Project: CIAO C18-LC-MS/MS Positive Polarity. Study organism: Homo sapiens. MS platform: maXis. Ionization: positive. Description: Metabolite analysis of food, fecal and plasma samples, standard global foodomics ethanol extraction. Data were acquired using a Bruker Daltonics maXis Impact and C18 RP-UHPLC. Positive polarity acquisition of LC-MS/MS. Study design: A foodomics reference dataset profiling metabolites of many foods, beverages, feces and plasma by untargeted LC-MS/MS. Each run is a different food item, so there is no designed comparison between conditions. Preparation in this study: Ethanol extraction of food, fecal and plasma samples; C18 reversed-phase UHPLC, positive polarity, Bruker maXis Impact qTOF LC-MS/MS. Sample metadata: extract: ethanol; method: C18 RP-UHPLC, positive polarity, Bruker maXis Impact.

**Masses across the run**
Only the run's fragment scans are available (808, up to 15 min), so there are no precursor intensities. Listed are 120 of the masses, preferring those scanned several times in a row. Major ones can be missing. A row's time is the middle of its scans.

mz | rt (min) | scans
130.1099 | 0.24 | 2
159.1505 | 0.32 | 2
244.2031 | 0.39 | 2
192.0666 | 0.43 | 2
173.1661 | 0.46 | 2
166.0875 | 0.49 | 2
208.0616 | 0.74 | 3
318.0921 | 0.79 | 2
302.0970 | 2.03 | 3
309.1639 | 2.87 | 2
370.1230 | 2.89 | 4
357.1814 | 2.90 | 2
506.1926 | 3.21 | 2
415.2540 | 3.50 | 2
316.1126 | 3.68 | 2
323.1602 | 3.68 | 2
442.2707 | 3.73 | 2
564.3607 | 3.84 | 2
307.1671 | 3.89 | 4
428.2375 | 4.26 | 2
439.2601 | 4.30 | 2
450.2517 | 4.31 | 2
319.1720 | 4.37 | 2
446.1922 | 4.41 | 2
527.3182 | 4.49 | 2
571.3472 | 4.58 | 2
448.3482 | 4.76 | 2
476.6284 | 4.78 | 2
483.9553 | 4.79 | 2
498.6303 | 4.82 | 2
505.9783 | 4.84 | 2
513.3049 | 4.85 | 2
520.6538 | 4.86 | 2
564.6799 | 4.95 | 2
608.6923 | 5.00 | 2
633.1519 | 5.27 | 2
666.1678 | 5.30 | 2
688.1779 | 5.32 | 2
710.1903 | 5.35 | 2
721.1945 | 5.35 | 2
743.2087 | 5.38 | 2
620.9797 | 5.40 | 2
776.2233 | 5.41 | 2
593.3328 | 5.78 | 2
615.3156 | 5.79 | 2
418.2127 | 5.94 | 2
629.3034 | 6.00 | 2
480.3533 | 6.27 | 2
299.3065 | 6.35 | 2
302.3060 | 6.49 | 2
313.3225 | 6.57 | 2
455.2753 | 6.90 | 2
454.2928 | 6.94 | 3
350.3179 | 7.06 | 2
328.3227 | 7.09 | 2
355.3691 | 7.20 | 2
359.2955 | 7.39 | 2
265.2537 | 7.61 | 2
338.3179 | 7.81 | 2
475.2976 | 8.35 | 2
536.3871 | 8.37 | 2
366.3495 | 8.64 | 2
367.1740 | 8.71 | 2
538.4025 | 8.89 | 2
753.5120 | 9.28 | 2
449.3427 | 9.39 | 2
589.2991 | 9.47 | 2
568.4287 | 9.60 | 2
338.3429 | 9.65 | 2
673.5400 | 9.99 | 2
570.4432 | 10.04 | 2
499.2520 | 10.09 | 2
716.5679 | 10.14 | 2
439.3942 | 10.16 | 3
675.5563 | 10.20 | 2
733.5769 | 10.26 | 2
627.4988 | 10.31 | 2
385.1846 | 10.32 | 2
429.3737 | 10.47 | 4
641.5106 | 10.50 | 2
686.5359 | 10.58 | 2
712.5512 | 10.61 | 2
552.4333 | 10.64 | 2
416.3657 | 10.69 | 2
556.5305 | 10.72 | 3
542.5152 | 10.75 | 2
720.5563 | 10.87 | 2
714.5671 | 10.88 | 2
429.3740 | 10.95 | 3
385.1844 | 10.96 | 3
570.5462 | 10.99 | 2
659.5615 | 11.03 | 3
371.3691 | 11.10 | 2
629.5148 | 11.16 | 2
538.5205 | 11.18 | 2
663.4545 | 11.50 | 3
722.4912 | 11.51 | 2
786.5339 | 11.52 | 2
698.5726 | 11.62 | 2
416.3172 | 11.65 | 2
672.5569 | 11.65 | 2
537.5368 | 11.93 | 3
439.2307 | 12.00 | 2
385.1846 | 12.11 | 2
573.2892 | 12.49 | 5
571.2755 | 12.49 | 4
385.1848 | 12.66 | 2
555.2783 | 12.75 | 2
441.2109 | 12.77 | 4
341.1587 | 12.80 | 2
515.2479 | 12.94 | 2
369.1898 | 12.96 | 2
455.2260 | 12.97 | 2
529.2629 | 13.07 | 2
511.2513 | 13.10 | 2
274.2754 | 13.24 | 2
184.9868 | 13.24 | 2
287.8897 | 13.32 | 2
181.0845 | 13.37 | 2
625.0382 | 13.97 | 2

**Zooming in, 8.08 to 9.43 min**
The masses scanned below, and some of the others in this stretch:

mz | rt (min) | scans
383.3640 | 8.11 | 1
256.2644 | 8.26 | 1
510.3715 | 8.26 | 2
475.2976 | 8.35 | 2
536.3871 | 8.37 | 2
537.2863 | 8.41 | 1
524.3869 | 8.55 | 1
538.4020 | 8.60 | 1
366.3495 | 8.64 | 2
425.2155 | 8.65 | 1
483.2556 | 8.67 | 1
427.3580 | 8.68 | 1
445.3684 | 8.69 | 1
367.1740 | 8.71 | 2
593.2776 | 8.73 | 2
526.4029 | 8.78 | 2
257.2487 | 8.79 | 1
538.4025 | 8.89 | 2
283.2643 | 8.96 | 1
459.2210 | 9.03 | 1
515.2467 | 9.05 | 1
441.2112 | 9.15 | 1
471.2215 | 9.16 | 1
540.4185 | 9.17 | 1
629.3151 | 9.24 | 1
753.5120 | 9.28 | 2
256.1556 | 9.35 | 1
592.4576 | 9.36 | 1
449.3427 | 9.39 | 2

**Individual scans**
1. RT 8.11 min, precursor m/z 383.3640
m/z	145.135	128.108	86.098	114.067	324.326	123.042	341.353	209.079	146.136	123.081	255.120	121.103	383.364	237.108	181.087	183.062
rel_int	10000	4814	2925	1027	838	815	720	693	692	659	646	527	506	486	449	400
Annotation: Tentative formulas, best first: C23H47N2O2+, score 0.55. Top candidate: [M+H]+ of C23H46N2O2. If C23H47N2O2+: fragment formulas: 145.135 C7H17N2O+, 128.108 C7H14NO+, 86.098 C5H12N+.

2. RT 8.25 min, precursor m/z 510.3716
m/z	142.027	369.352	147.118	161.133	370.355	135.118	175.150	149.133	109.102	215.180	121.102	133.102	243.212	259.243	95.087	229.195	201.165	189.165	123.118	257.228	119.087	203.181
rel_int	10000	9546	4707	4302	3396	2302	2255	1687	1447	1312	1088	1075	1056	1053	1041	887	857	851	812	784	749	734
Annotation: [M+H]+ of C29H52NO4P; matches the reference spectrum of CC(C)CCCC(C)C1CCC2C3CC=C4CC(OP(=O)(O)OCCN)CCC4(C)C3CCC12C.
Fragment ions: m/z 95.087 C7H11+; m/z 109.102 C8H13+; m/z 119.087 C9H11+; m/z 121.102 C9H13+; m/z 123.118 C9H15+; m/z 133.102 C10H13+; m/z 135.118 C10H15+; m/z 142.027 C2H9NO4P+; m/z 147.118 C11H15+; m/z 149.133 C11H17+; m/z 161.133 C12H17+; m/z 175.150 C13H19+; m/z 189.165 C14H21+; m/z 201.165 C15H21+; m/z 203.181 C15H23+; m/z 215.180 C16H23+; m/z 243.212 C18H27+; m/z 257.228 C19H29+; m/z 259.243 C19H31+; m/z 369.352 C27H45+ (piece *C1CCC2(C)C(=CCC3C2CCC2(C)C(C(C)CCCC(C)C)CCC32)C1)

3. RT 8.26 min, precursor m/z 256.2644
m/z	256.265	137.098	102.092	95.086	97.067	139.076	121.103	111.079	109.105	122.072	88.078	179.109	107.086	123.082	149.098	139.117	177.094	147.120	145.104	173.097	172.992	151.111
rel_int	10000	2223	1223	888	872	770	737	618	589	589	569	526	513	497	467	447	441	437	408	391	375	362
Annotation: Best ion formula, uncertain: C16H34NO+. May be an in-source fragment.

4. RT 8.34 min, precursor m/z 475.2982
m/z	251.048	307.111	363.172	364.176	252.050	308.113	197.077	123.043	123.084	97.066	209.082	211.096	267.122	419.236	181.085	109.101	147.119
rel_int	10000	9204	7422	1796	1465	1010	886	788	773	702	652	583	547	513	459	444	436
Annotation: C28H44O4P+; most likely C28H43O4P as [M+H]+. No structure assigned. Likely class: Organic phosphoric acids and derivatives.
Fragment ions: m/z 97.066 C6H9O+; m/z 109.101 C8H13+; m/z 147.119 C11H15+; m/z 251.048 C12H12O4P+; m/z 307.111 C16H20O4P+; m/z 419.236 C24H36O4P+ (C4H8 lost)

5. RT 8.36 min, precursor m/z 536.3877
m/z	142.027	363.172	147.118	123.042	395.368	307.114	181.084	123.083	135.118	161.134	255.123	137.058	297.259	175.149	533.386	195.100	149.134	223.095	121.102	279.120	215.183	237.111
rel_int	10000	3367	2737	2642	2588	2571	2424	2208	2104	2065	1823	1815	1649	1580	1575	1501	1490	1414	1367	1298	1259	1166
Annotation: Best ion formula, uncertain: C31H55NO4P+.

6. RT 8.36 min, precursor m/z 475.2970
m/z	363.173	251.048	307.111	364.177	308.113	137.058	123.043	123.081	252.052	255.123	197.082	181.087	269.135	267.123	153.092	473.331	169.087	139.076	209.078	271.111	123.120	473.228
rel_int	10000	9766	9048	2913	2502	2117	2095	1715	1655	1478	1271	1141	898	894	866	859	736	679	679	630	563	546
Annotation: C28H44O4P+; most likely C28H43O4P as [M+H]+. No structure assigned.
Ranked candidates for C28H43O4P [M+H]+: bis(2,4-ditert-butylphenyl) hydrogen phosphate, CC(C)(C)c1ccc(OP(=O)(O)Oc2ccc(C(C)(C)C)cc2C(C)(C)C)c(C(C)(C)C)c1: 0.44; bis(2,6-ditert-butylphenyl) hydrogen phosphate, CC(C)(C)c1cccc(C(C)(C)C)c1OP(=O)(O)Oc1c(C(C)(C)C)cccc1C(C)(C)C: 0.07; bis(4-tert-butylphenyl) 2-ethylhexyl phosphate, CCCCC(CC)COP(=O)(Oc1ccc(C(C)(C)C)cc1)Oc1ccc(C(C)(C)C)cc1: 0.04; CC(C)(C)CC(C)(C)c1ccc(OP(=O)(O)Oc2ccc(C(C)(C)CC(C)(C)C)cc2)cc1: 0.03; something else: 0.42
Fragment ions: m/z 251.048 C12H12O4P+; m/z 271.111 C13H20O4P+; m/z 307.111 C16H20O4P+; m/z 363.173 C20H28O4P+

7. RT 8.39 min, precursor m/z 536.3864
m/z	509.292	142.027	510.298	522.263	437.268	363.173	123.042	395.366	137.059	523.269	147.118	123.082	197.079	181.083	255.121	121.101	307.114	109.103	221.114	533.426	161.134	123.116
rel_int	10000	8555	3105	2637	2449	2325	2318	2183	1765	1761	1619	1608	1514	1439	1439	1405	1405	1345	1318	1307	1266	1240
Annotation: Small ions: 161.134 C12H17+, 147.118 C11H15+, 109.103 C8H13+.

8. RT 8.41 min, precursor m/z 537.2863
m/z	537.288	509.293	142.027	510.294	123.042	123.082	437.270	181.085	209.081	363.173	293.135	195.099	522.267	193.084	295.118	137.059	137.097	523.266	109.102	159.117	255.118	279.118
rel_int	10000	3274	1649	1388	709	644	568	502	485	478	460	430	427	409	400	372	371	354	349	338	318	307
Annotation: Precursor loses CO to 509.293. Small ions: 109.102 C8H13+.

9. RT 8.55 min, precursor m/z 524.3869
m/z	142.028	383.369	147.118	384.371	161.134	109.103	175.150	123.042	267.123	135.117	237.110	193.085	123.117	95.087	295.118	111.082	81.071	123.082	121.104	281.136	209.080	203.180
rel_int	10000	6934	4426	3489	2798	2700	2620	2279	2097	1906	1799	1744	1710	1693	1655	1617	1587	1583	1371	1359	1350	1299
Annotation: Best ion formula, uncertain: C30H55NO4P+.
Fragment ions: m/z 81.071 C6H9+; m/z 95.087 C7H11+; m/z 109.103 C8H13+; m/z 111.082 C7H11O+; m/z 123.117 C9H15+; m/z 142.028 C2H9NO4P+; m/z 147.118 C11H15+; m/z 161.134 C12H17+; m/z 175.150 C13H19+; m/z 203.180 C15H23+; m/z 383.369 C28H47+

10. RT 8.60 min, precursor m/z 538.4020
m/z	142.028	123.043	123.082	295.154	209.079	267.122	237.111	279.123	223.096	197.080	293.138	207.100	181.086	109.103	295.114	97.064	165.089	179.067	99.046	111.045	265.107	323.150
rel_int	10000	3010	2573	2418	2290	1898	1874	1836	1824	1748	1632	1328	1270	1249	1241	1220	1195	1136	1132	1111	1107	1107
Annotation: Small ions: 111.045 C6H7O2+, 109.103 C8H13+.

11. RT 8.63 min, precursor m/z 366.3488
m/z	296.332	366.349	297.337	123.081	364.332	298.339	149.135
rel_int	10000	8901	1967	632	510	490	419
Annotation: Tentative formulas, best first: C22H44N3O+, score 0.24.

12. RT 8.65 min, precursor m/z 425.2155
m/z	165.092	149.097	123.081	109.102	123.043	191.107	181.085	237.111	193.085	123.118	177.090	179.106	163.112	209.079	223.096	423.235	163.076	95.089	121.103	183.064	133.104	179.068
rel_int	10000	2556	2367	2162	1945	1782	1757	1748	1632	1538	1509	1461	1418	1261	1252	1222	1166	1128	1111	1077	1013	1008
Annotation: Best ion formula, uncertain: C20H34NaO8+. This spectrum alone may not be enough to confirm it.
Fragment ions: m/z 109.102 C8H13+; m/z 123.043 C5H8NaO2+; m/z 123.118 C9H15+; m/z 149.097 C10H13O+; m/z 163.112 C9H16NaO+; m/z 165.092 C10H13O2+; m/z 177.090 C9H14NaO2+; m/z 179.106 C9H16NaO2+; m/z 181.085 C8H14NaO3+; m/z 183.064 C7H12NaO4+; m/z 191.107 C10H16NaO2+; m/z 193.085 C9H14NaO3+; m/z 209.079 C9H14NaO4+; m/z 223.096 C10H16NaO4+; m/z 237.111 C11H18NaO4+

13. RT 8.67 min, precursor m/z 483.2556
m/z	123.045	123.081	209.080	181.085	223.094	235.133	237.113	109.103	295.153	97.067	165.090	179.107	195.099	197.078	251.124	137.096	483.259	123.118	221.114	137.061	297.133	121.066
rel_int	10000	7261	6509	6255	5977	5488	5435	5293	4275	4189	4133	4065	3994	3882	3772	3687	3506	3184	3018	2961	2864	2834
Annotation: Small ions: 123.118 C9H15+, 109.103 C8H13+.

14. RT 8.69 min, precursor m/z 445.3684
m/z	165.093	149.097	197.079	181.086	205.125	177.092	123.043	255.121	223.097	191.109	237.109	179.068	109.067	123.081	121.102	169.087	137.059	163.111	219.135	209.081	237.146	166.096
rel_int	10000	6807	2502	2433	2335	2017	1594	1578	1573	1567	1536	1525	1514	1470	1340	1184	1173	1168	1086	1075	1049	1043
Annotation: Ion formula C29H49O3+; adduct and structure open. Likely class: Prenol lipids.
Fragment ions: m/z 109.067 C7H9O+; m/z 121.102 C9H13+; m/z 149.097 C10H13O+; m/z 165.093 C10H13O2+; m/z 169.087 C9H13O3+; m/z 177.092 C11H13O2+; m/z 191.109 C12H15O2+; m/z 205.125 C13H17O2+

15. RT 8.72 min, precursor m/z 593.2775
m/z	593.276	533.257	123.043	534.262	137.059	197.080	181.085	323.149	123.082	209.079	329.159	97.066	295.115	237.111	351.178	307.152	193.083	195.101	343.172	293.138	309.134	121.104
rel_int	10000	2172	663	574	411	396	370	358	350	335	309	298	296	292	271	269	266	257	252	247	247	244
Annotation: Precursor loses C2H4O2 to 533.257.

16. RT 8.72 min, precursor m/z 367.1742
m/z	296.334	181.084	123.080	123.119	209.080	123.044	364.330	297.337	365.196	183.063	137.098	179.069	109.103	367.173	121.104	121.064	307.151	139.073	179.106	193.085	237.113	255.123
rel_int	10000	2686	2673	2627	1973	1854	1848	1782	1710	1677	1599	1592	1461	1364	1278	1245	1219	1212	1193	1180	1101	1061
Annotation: Best ion formula, uncertain: C19H27O7+. This spectrum alone may not be enough to confirm it.

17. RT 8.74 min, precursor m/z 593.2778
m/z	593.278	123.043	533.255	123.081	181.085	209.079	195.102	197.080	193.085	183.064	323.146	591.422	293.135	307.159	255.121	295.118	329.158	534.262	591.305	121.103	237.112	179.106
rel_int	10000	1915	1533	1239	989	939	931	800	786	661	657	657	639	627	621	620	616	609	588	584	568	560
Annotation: Small ions: 121.103 C9H13+.

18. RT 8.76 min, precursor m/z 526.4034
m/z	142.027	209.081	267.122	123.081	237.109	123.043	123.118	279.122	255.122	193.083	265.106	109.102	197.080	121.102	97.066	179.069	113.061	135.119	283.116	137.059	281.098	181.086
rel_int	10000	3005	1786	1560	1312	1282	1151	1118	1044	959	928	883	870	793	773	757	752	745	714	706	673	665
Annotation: Small ions: 135.119 C10H15+, 123.118 C9H15+, 121.102 C9H13+, 113.061 C6H9O2+, 109.102 C8H13+, 97.066 C6H9O+.

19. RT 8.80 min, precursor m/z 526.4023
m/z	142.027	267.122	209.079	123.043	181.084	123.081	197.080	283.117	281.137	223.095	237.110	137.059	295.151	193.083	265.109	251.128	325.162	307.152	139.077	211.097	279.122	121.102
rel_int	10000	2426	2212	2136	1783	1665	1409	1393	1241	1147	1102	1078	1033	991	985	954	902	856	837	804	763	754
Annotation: Small ions: 121.102 C9H13+.

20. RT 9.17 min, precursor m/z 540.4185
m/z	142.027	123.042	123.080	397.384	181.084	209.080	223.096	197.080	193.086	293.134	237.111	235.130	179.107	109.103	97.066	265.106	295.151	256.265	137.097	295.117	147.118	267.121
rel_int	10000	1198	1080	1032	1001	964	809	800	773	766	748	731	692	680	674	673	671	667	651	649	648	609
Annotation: Small ions: 147.118 C11H15+, 109.103 C8H13+.

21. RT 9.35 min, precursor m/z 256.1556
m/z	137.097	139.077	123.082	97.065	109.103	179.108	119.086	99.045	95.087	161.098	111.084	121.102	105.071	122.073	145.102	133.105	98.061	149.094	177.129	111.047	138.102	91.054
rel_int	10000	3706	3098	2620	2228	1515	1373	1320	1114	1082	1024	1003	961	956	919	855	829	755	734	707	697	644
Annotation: Ion formula C13H22NO4+; adduct and structure open.
Fragment ions: m/z 95.087 C7H11+; m/z 97.065 C6H9O+; m/z 98.061 C5H8NO+; m/z 99.045 C5H7O2+; m/z 105.071 C8H9+; m/z 109.103 C8H13+; m/z 119.086 C9H11+; m/z 121.102 C9H13+; m/z 137.097 C9H13O+; m/z 139.077 C8H11O2+; m/z 145.102 C11H13+; m/z 161.098 C11H13O+; m/z 177.129 C12H17O+ (CH5NO3 lost); m/z 179.108 C11H15O2+ (C2H7NO2 lost)

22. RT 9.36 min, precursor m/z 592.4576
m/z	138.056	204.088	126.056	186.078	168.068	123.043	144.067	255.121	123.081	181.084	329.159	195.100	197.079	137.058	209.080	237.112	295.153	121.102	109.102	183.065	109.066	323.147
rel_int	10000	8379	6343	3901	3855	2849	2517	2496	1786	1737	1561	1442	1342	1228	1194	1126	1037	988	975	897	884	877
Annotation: Best ion formula, uncertain: C35H62NO6+. Likely class: Steroids and steroid derivatives.
Fragment ions: m/z 109.066 C7H9O+; m/z 109.102 C8H13+; m/z 121.102 C9H13+; m/z 126.056 C6H8NO2+; m/z 138.056 C7H8NO2+; m/z 144.067 C6H10NO3+; m/z 168.068 C8H10NO3+; m/z 186.078 C8H12NO4+; m/z 204.088 C8H14NO5+

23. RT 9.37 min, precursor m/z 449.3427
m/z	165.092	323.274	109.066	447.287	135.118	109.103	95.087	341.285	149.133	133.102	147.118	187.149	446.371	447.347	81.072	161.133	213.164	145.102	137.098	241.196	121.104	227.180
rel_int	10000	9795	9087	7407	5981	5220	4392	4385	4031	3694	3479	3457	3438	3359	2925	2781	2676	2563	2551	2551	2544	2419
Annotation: Tentative formulas, best first: C31H45O2+, score 0.66. If C31H45O2+: assigned product ions: 341.285 C24H37O+, 323.274 C24H35+, 241.196 C18H25+, 187.149 C14H19+, 165.092 C10H13O2+, 161.133 C12H17+, 149.133 C11H17+, 147.118 C11H15+, 145.102 C11H13+, 137.098 C9H13O+, 135.118 C10H15+, 133.102 C10H13+, 109.103 C8H13+, 109.066 C7H9O+, 95.087 C7H11+.

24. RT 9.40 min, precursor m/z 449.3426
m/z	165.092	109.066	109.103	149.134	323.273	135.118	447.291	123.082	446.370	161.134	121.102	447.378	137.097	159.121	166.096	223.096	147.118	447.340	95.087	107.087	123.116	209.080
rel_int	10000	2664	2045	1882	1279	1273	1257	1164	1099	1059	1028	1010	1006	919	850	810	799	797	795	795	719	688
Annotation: Tentative formulas, best first: C31H45O2+, score 0.66. If C31H45O2+: fragment formulas: 165.092 C10H13O2+, 161.134 C12H17+, 149.134 C11H17+, 147.118 C11H15+, 137.097 C9H13O+, 135.118 C10H15+, 121.102 C9H13+, 109.103 C8H13+, 109.066 C7H9O+, 107.087 C8H11+, 95.087 C7H11+.

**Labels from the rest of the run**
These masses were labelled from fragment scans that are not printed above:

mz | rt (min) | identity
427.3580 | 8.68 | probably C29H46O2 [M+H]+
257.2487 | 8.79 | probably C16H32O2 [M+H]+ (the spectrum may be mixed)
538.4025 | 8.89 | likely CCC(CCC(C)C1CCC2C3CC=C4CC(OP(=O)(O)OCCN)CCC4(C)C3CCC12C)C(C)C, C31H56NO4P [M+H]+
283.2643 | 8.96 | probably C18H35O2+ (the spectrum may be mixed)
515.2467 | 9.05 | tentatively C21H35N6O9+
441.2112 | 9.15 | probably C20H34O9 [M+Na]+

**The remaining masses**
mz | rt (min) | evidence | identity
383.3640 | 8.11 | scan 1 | unknown
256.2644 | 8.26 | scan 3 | tentatively C16H34NO+
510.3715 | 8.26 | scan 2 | putatively CC(C)CCCC(C)C1CCC2C3CC=C4CC(OP(=O)(O)OCCN)CCC4(C)C3CCC12C, C29H52NO4P [M+H]+
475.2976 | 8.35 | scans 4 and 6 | probably C28H43O4P [M+H]+
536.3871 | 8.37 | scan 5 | tentatively C31H55NO4P+
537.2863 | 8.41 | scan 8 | unknown
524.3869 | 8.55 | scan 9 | tentatively C30H55NO4P+
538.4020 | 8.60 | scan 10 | unknown
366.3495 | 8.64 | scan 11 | unknown
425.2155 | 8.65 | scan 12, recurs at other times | tentatively C20H34NaO8+ (perhaps background, or a peak's tail)
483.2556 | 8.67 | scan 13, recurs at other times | unknown (perhaps background, or a peak's tail)
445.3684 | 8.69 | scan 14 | C29H49O3+
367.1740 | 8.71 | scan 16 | tentatively C19H27O7+
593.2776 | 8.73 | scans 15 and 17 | unknown
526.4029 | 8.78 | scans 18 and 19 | unknown
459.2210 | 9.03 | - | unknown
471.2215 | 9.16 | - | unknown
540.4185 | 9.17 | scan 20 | unknown
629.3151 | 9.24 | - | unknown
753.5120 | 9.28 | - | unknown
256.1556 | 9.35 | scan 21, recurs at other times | C13H22NO4+ (perhaps background, or a peak's tail)
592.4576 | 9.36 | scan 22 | tentatively C35H62NO6+
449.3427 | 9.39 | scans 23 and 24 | unknown